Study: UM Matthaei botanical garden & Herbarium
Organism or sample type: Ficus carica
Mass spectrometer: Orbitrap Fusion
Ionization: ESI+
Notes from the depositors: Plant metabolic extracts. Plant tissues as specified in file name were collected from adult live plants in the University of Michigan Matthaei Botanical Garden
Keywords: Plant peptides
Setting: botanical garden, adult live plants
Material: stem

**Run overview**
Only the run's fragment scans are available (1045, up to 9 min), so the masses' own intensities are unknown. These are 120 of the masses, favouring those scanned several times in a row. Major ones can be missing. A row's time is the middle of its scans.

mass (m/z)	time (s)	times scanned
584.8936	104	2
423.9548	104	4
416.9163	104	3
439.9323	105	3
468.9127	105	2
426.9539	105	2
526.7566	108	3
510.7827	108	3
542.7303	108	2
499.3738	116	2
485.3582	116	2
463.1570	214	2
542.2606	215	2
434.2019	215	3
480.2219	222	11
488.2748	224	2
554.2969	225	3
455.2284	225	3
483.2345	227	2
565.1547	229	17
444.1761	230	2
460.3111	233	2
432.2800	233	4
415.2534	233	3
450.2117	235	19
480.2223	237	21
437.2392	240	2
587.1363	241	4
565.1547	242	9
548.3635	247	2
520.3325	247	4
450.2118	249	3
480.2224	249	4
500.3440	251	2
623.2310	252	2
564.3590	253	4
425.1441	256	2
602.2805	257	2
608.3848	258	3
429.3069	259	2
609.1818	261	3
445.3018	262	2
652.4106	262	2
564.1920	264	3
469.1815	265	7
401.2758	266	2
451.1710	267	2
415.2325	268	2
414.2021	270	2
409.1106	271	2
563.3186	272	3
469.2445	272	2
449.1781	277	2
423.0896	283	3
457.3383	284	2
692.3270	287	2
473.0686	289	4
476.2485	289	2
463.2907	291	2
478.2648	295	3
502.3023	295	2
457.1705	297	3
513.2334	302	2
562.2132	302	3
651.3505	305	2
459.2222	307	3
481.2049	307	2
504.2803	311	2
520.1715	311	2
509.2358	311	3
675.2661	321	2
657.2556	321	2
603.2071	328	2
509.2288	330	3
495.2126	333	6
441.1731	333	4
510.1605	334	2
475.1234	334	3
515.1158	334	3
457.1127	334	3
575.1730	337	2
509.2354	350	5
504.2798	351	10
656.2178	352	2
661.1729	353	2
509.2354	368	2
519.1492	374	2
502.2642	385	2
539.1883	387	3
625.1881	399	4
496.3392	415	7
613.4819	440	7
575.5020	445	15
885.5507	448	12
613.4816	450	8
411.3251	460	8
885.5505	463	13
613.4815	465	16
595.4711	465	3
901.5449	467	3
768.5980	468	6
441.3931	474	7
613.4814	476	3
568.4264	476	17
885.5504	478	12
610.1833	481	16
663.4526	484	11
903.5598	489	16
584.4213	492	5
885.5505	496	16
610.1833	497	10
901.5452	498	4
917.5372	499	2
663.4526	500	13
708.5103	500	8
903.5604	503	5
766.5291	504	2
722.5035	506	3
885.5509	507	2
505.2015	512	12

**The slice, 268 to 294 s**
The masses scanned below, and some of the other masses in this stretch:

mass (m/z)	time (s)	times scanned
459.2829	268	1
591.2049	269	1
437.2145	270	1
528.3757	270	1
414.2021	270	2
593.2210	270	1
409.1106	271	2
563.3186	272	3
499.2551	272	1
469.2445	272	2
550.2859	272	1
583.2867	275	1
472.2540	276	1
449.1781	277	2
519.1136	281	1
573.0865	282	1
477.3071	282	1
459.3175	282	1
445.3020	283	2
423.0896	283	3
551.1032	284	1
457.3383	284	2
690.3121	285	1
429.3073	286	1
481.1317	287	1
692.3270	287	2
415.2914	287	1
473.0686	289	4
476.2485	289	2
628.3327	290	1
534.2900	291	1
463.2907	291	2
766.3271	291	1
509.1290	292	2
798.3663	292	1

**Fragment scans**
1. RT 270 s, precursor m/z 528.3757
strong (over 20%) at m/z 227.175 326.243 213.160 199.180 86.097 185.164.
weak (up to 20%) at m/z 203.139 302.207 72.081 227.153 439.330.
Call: C26H50N5O6+; most likely C26H49N5O6 as [M+H]+. No structure assigned. Confidence 0.99.
Assigned peaks:
326.243: C17H32N3O3+
302.207: C14H28N3O4+
227.175: C12H23N2O2+
227.153: C15H19N2+
213.160: C11H21N2O2+
203.139: C9H19N2O3+
199.180: C11H23N2O+
185.164: C10H21N2O+
86.097: C5H12N+
72.081: C4H10N+

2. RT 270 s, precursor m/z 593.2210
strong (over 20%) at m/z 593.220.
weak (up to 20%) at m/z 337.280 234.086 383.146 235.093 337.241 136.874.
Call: Ion formula C27H38NaO13+; adduct and structure open. Confidence 0.98. Likely class: Lignan glycosides.
Assigned peaks:
593.220: C27H38NaO13+ precursor
383.146: C20H24NaO6+
235.093: C11H16NaO4+
234.086: C11H15NaO4+•

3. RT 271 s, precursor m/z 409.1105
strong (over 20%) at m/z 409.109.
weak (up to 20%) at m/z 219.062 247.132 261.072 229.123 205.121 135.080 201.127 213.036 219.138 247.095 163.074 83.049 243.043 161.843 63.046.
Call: C17H22NaO10+; most likely C17H22O10 as [M+Na]+. No structure assigned. Confidence 0.94. Likely class: Organooxygen compounds.
Assigned peaks:
409.109: C17H22NaO10+ precursor
261.072: C12H14NaO5+ (loss of C5H8O5)
247.132: C15H19O3+ (loss of C2H3NaO7)
247.095: C12H16NaO4+ (loss of C5H6O6)
229.123: C15H17O2+ (loss of C2H5NaO8)
219.138: C14H19O2+ (loss of C3H3NaO8)
219.062: C10H12NaO4+ (loss of C7H10O6)
213.036: C7H10NaO6+ (loss of C10H12O4)
205.121: C13H17O2+
201.127: C14H17O+
135.080: C9H11O+
83.049: C5H7O+

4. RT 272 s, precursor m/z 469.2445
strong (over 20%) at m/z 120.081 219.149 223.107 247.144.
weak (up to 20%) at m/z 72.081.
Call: C25H33N4O5+; most likely C25H32N4O5 as [M+H]+. No structure assigned. Confidence 0.99. Likely class: Polypeptides.
Assigned peaks:
247.144: C14H19N2O2+
223.107: C11H15N2O3+
219.149: C13H19N2O+
120.081: C8H10N+
72.081: C4H10N+
Structure candidates for C25H32N4O5 [M+H]+, most likely first:
CC(C)C(NC(=O)C(N)Cc1ccccc1)C(=O)NCC(=O)NC(Cc1ccccc1)C(=O)O (in silico): 0.19
something else: 0.81

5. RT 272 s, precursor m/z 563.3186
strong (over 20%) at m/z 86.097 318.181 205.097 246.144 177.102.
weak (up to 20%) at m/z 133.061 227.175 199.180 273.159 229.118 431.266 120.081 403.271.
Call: C27H43N6O7+; most likely C27H42N6O7 as [M+H]+. No structure assigned. Confidence 1.00.
Assigned peaks:
431.266: C23H35N4O4+ (loss of C4H8N2O3)
318.181: C17H24N3O3+
273.159: C16H21N2O2+
246.144: C10H20N3O4+
229.118: C10H17N2O4+
227.175: C12H23N2O2+
205.097: C11H13N2O2+
199.180: C11H23N2O+
177.102: C10H13N2O+
133.061: C4H9N2O3+
120.081: C8H10N+
86.097: C5H12N+

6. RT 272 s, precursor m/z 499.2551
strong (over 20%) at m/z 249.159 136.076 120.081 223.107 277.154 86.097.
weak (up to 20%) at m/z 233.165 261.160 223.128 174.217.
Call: C26H35N4O6+; most likely C26H34N4O6 as [M+H]+. No structure assigned. Confidence 1.00. Likely class: Polypeptides.
Assigned peaks:
277.154: C15H21N2O3+
261.160: C15H21N2O2+
249.159: C14H21N2O2+
233.165: C14H21N2O+
223.107: C11H15N2O3+
136.076: C8H10NO+
120.081: C8H10N+
86.097: C5H12N+
Structure candidates for C26H34N4O6 [M+H]+, most likely first:
CC(C)CC(NC(=O)C(N)Cc1ccc(O)cc1)C(=O)NC(Cc1ccccc1)C(=O)NCC(=O)O (in silico): 0.20
CCC(C)C(NC(=O)C(N)Cc1ccc(O)cc1)C(=O)NC(Cc1ccccc1)C(=O)NCC(=O)O (in silico): 0.03
something else: 0.77

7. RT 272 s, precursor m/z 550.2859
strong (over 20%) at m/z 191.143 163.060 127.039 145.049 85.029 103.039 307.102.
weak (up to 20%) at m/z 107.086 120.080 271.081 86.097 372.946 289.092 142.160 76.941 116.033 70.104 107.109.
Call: C25H44NO12+; most likely C25H40O12 as [M+NH4]+. No structure assigned. Confidence 0.95.
Assigned peaks:
307.102: C12H19O9+
289.092: C12H17O8+
271.081: C12H15O7+
191.143: C13H19O+
163.060: C6H11O5+
145.049: C6H9O4+
127.039: C6H7O3+
107.086: C8H11+
103.039: C4H7O3+
85.029: C4H5O2+

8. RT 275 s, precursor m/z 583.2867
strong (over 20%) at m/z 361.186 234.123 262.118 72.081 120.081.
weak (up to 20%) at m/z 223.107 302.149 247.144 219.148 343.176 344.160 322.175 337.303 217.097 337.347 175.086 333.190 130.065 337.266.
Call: Best ion formula, uncertain: C29H39N6O7+. Confidence 0.79.
Assigned peaks:
361.186: C18H25N4O4+
344.160: C18H22N3O4+
333.190: C16H29O7+
322.175: C16H24N3O4+
302.149: C16H20N3O3+
262.118: C13H16N3O3+
247.144: C14H19N2O2+
234.123: C12H16N3O2+
223.107: C11H15N2O3+
219.148: C13H19N2O+
217.097: C12H13N2O2+
175.086: C10H11N2O+
130.065: C9H8N+
120.081: C8H10N+
72.081: C4H10N+
Structure candidates for C29H38N6O7 [M+H]+, most likely first:
CC(C)C(NC(=O)C(CC(N)=O)NC(=O)C(N)Cc1ccccc1)C(=O)NCC(=O)NC(Cc1ccccc1)C(=O)O (in silico): 0.13
CC(C)C(NC(=O)C(Cc1ccccc1)NC(=O)CNC(=O)C(Cc1ccccc1)NC(=O)C(N)CC(N)=O)C(=O)O (in silico): 0.03
something else: 0.84

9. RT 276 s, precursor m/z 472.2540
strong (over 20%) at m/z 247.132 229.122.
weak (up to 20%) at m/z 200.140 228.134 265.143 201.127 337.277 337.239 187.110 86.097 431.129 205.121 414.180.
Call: C23H38NO9+; most likely C23H34O9 as [M+NH4]+. No structure assigned. Confidence 0.92. Likely class: Prenol lipids.
Assigned peaks:
337.239: C20H33O4+ (loss of C3H5NO5)
265.143: C15H21O4+
247.132: C15H19O3+
229.122: C15H17O2+
205.121: C13H17O2+
201.127: C14H17O+

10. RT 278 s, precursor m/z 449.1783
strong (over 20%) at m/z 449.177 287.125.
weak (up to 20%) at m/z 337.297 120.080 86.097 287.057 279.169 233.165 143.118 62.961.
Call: Precursor loses C6H10O5 to 287.125. Small ions: 143.118 C7H15N2O+, 120.080 C8H10N+, 86.097 C5H12N+. Tentative formulas, best first: C19H25N6O7+, score 0.10. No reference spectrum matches.

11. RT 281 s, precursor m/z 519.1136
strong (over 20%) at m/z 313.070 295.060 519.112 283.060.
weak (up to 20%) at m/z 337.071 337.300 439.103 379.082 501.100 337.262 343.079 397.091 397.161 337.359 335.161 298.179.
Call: C24H23O13+; most likely C24H22O13 as [M+H]+. No structure assigned. Confidence 0.95.
Assigned peaks:
519.112: C24H23O13+ precursor
501.100: C24H21O12+ (loss of H2O)
439.103: C23H19O9+ (loss of CH4O4)
397.091: C21H17O8+ (loss of C3H6O5)
379.082: C21H15O7+ (loss of C3H8O6)
337.071: C19H13O6+ (loss of C5H10O7)
313.070: C17H13O6+
295.060: C17H11O5+
283.060: C16H11O5+

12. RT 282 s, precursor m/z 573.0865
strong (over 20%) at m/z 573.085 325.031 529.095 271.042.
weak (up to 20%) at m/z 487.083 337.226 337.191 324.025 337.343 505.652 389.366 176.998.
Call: Tentatively Quercetin 3-O-malonylglucoside, O=C(O)CC(=O)OCC1OC(Oc2c(-c3ccc(O)c(O)c3)oc3cc(O)cc(O)c3c2=O)C(O)C(O)C1O or a related isomer (C24H22O15, [M+Na]+). Confidence 0.53. Likely class: Flavonoids.
Assigned peaks:
573.085: C24H22NaO15+ precursor
529.095: C23H22NaO13+ (loss of CO2)
487.083: C21H20NaO12+ (loss of C3H2O3)
325.031: C15H10NaO7+
324.025: C15H9NaO7+•
271.042: C9H12NaO8+

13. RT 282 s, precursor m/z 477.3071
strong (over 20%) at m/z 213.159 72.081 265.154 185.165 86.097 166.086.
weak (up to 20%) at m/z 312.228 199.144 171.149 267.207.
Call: C25H41N4O5+; most likely C25H40N4O5 as [M+H]+. No structure assigned. Confidence 0.97. Likely class: Polypeptides.
Assigned peaks:
312.228: C16H30N3O3+ (loss of C9H11NO2)
267.207: C15H27N2O2+
265.154: C14H21N2O3+
213.159: C11H21N2O2+
199.144: C10H19N2O2+
185.165: C10H21N2O+
171.149: C9H19N2O+
166.086: C9H12NO2+
86.097: C5H12N+
72.081: C4H10N+
Structure candidates for C25H40N4O5 [M+H]+, most likely first:
CC(C)CC(N)C(=O)NC(C(=O)NC(C(=O)NC(Cc1ccccc1)C(=O)O)C(C)C)C(C)C (in silico): 0.11
CCC(C)C(N)C(=O)NC(C(=O)NC(C(=O)NC(Cc1ccccc1)C(=O)O)C(C)C)C(C)C (in silico): 0.07
something else: 0.82

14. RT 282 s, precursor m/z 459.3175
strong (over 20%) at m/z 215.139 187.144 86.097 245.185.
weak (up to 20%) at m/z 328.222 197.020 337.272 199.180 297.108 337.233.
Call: C22H43N4O6+; most likely C22H42N4O6 as [M+H]+. No structure assigned. Confidence 0.97.
Assigned peaks:
337.233: C15H33N2O6+ (loss of C7H10N2)
328.222: C16H30N3O4+ (loss of C6H13NO2)
245.185: C12H25N2O3+
215.139: C10H19N2O3+
199.180: C11H23N2O+
197.020: C7H5N2O5+
187.144: C9H19N2O2+
86.097: C5H12N+

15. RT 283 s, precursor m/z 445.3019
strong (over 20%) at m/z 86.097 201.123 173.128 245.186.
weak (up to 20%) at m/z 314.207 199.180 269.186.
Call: C21H41N4O6+; most likely C21H40N4O6 as [M+H]+. No structure assigned. Confidence 0.99.
Assigned peaks:
314.207: C15H28N3O4+ (loss of C6H13NO2)
269.186: C14H25N2O3+ (loss of C7H16N2O3)
245.186: C12H25N2O3+
201.123: C9H17N2O3+
199.180: C11H23N2O+
173.128: C8H17N2O2+
86.097: C5H12N+

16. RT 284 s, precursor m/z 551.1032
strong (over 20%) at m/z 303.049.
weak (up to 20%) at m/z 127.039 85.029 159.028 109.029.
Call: Appears at about the same time as scan 12, and together they fit one molecule, C24H22O15, as [M+Na]+ there and [M+H]+ here. [M+H]+, C24H22O15, O=C(O)CC(=O)OCC1OC(Oc2c(-c3ccc(O)c(O)c3)oc3cc(O)cc(O)c3c2=O)C(O)C(O)C1O, Quercetin 3-O-malonylglucoside [level 2] Isomers are not excluded. Belongs to Phenylpropanoids and polyketides / Flavonoids.
Assigned peaks:
303.049: C15H11O7+
159.028: C6H7O5+
127.039: C6H7O3+
109.029: C6H5O2+
85.029: C4H5O2+

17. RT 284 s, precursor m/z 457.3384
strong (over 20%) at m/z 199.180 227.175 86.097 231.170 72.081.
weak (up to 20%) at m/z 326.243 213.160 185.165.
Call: C23H45N4O5+; most likely C23H44N4O5 as [M+H]+. No structure assigned. Confidence 0.97.
Assigned peaks:
326.243: C17H32N3O3+ (loss of C6H13NO2)
231.170: C11H23N2O3+
227.175: C12H23N2O2+
213.160: C11H21N2O2+
199.180: C11H23N2O+
185.165: C10H21N2O+
86.097: C5H12N+
72.081: C4H10N+

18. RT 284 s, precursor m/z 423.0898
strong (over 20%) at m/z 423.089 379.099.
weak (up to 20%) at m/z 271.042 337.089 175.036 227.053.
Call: C17H20NaO11+; most likely C17H20O11 as [M+Na]+. No structure assigned. Confidence 0.98. Likely class: Organooxygen compounds.
Assigned peaks:
423.089: C17H20NaO11+ precursor
379.099: C16H20NaO9+ (loss of CO2)
337.089: C14H18NaO8+ (loss of C3H2O3)
271.042: C9H12NaO8+ (loss of C8H8O3)
227.053: C8H12NaO6+ (loss of C9H8O5)
175.036: C8H8NaO3+
Structure candidates for C17H20O11 [M+Na]+, most likely first:
COC(=O)c1ccccc1OC1OC(COC(=O)CC(=O)O)C(O)C(O)C1O (in silico): 0.21
something else: 0.79

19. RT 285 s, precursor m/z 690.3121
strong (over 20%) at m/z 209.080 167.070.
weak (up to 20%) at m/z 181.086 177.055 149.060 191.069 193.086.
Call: C35H48NO13+; most likely C35H44O13 as [M+NH4]+. No structure assigned. Confidence 0.90.
Assigned peaks:
209.080: C11H13O4+
193.086: C11H13O3+
181.086: C10H13O3+
177.055: C10H9O3+
167.070: C9H11O3+
149.060: C9H9O2+

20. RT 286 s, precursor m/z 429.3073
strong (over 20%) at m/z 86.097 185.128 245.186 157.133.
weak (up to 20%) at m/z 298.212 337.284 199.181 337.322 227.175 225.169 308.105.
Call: C21H41N4O5+; most likely C21H40N4O5 as [M+H]+. No structure assigned. Confidence 0.97. Likely class: Polypeptides.
Assigned peaks:
337.284: C20H37N2O2+ (loss of CH4N2O3)
298.212: C15H28N3O3+ (loss of C6H13NO2)
245.186: C12H25N2O3+ (loss of C9H16N2O2)
227.175: C12H23N2O2+
199.181: C11H23N2O+
185.128: C9H17N2O2+
157.133: C8H17N2O+
86.097: C5H12N+
Structure candidates for C21H40N4O5 [M+H]+, most likely first:
CC(C)CC(NC(=O)C(CC(C)C)NC(=O)C(CC(C)C)NC(=O)C(C)N)C(=O)O (in silico): 0.09
CCC(C)C(NC(=O)C(CC(C)C)NC(=O)C(CC(C)C)NC(=O)C(C)N)C(=O)O (in silico): 0.03
something else: 0.88

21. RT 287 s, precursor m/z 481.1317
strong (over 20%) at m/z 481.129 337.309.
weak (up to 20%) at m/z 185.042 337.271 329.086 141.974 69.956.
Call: Ion formula C20H26NaO12+; adduct and structure open. A better scan would help confirm this.

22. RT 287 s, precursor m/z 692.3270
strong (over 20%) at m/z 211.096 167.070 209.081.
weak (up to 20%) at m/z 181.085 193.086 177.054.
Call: C35H50NO13+; most likely C35H46O13 as [M+NH4]+. No structure assigned. Confidence 0.96.
Assigned peaks:
211.096: C11H15O4+
209.081: C11H13O4+
193.086: C11H13O3+
181.085: C10H13O3+
177.054: C10H9O3+
167.070: C9H11O3+

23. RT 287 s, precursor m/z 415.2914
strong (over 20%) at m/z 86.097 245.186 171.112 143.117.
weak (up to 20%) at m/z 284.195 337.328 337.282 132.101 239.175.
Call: C20H39N4O5+; most likely C20H38N4O5 as [M+H]+. No structure assigned. Confidence 0.92.
Assigned peaks:
245.186: C12H25N2O3+ (loss of C8H14N2O2)
239.175: C13H23N2O2+ (loss of C7H16N2O3)
171.112: C8H15N2O2+
143.117: C7H15N2O+
132.101: C6H14NO2+
86.097: C5H12N+

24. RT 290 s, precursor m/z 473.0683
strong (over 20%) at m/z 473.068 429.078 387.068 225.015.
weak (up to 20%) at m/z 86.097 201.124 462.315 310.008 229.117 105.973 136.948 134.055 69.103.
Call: Best ion formula, uncertain: C20H18NaO12+. Another ion of the same compound would help confirm this. Confidence 0.63.
Assigned peaks:
473.068: C20H18NaO12+ precursor
429.078: C19H18NaO10+ (loss of CO2)
387.068: C17H16NaO9+ (loss of C3H2O3)
225.015: C11H6NaO4+

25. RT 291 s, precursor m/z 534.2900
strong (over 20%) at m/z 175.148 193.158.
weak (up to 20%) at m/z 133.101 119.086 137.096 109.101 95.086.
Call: C25H44NO11+; most likely C25H40O11 as [M+NH4]+. No structure assigned. Confidence 0.99.
Assigned peaks:
193.158: C13H21O+
175.148: C13H19+
137.096: C9H13O+
133.101: C10H13+
119.086: C9H11+
109.101: C8H13+
95.086: C7H11+

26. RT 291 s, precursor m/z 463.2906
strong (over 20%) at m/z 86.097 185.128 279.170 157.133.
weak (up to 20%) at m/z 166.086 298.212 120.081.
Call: C24H39N4O5+; most likely C24H38N4O5 as [M+H]+. No structure assigned. Confidence 0.99. Likely class: Polypeptides.
Assigned peaks:
298.212: C15H28N3O3+ (loss of C9H11NO2)
279.170: C15H23N2O3+ (loss of C9H16N2O2)
185.128: C9H17N2O2+
166.086: C9H12NO2+
157.133: C8H17N2O+
120.081: C8H10N+
86.097: C5H12N+

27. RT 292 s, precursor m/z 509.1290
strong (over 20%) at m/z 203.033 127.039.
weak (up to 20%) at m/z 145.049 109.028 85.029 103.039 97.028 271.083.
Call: Tentatively CC(O)(CC(=O)O)CC(=O)OCC1OC(Oc2c3ccoc3cc3oc(=O)ccc23)C(O)C(O)C1O or a related isomer (C23H24O13, [M+H]+). Confidence 0.68.
Assigned peaks:
203.033: C11H7O4+
145.049: C6H9O4+
127.039: C6H7O3+
109.028: C6H5O2+
103.039: C4H7O3+
97.028: C5H5O2+
85.029: C4H5O2+

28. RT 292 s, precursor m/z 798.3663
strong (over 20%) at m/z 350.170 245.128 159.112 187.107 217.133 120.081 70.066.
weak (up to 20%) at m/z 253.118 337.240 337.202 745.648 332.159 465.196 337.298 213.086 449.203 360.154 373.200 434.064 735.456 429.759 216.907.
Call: Small ions: 120.081 C8H10N+, 70.066 C4H8N+. Commonly read as 120.081 (phenylalanine immonium), 70.066 (proline immonium), though other structures fit. No formula scored well. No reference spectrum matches.

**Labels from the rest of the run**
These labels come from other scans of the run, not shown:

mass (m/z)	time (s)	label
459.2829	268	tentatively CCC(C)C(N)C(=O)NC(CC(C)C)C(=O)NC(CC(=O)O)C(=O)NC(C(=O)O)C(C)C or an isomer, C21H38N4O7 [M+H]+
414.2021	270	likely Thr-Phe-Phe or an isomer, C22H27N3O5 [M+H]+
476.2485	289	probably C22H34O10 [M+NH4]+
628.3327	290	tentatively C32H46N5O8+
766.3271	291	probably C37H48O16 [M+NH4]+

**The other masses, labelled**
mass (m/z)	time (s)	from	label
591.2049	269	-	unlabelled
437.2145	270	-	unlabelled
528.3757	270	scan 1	probably C26H49N5O6 [M+H]+
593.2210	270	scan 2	C27H38NaO13+
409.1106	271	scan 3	probably C17H22O10 [M+Na]+
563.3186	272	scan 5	probably C27H42N6O7 [M+H]+
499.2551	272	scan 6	probably C26H34N4O6 [M+H]+
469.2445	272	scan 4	probably C25H32N4O5 [M+H]+
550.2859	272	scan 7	probably C25H40O12 [M+NH4]+
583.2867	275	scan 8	tentatively C29H39N6O7+
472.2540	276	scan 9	probably C23H34O9 [M+NH4]+
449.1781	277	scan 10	unlabelled
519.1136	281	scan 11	probably C24H22O13 [M+H]+
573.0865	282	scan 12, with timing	probably [M+Na]+ of the molecule that gives 551.1032 (putatively Quercetin 3-O-malonylglucoside or an isomer)
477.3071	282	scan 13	probably C25H40N4O5 [M+H]+
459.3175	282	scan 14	probably C22H42N4O6 [M+H]+
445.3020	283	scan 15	probably C21H40N4O6 [M+H]+
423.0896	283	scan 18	probably C17H20O11 [M+Na]+
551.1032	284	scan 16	putatively Quercetin 3-O-malonylglucoside or an isomer, C24H22O15 [M+H]+
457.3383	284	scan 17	probably C23H44N4O5 [M+H]+
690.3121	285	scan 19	probably C35H44O13 [M+NH4]+
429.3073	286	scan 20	probably C21H40N4O5 [M+H]+
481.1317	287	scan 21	probably C20H26NaO12+
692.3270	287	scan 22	probably C35H46O13 [M+NH4]+
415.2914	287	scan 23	probably C20H38N4O5 [M+H]+
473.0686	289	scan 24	tentatively C20H18NaO12+
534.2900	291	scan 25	probably C25H40O11 [M+NH4]+
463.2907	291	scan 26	probably C24H38N4O5 [M+H]+
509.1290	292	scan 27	tentatively CC(O)(CC(=O)O)CC(=O)OCC1OC(Oc2c3ccoc3cc3oc(=O)ccc23)C(O)C(O)C1O or an isomer, C23H24O13 [M+H]+
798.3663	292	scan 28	unlabelled

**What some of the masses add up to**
- At 284 s, 2 masses probably come from one molecule, putatively Quercetin 3-O-malonylglucoside or an isomer (C24H22O15): 551.1032 [M+H]+ and 573.0865 [M+Na]+.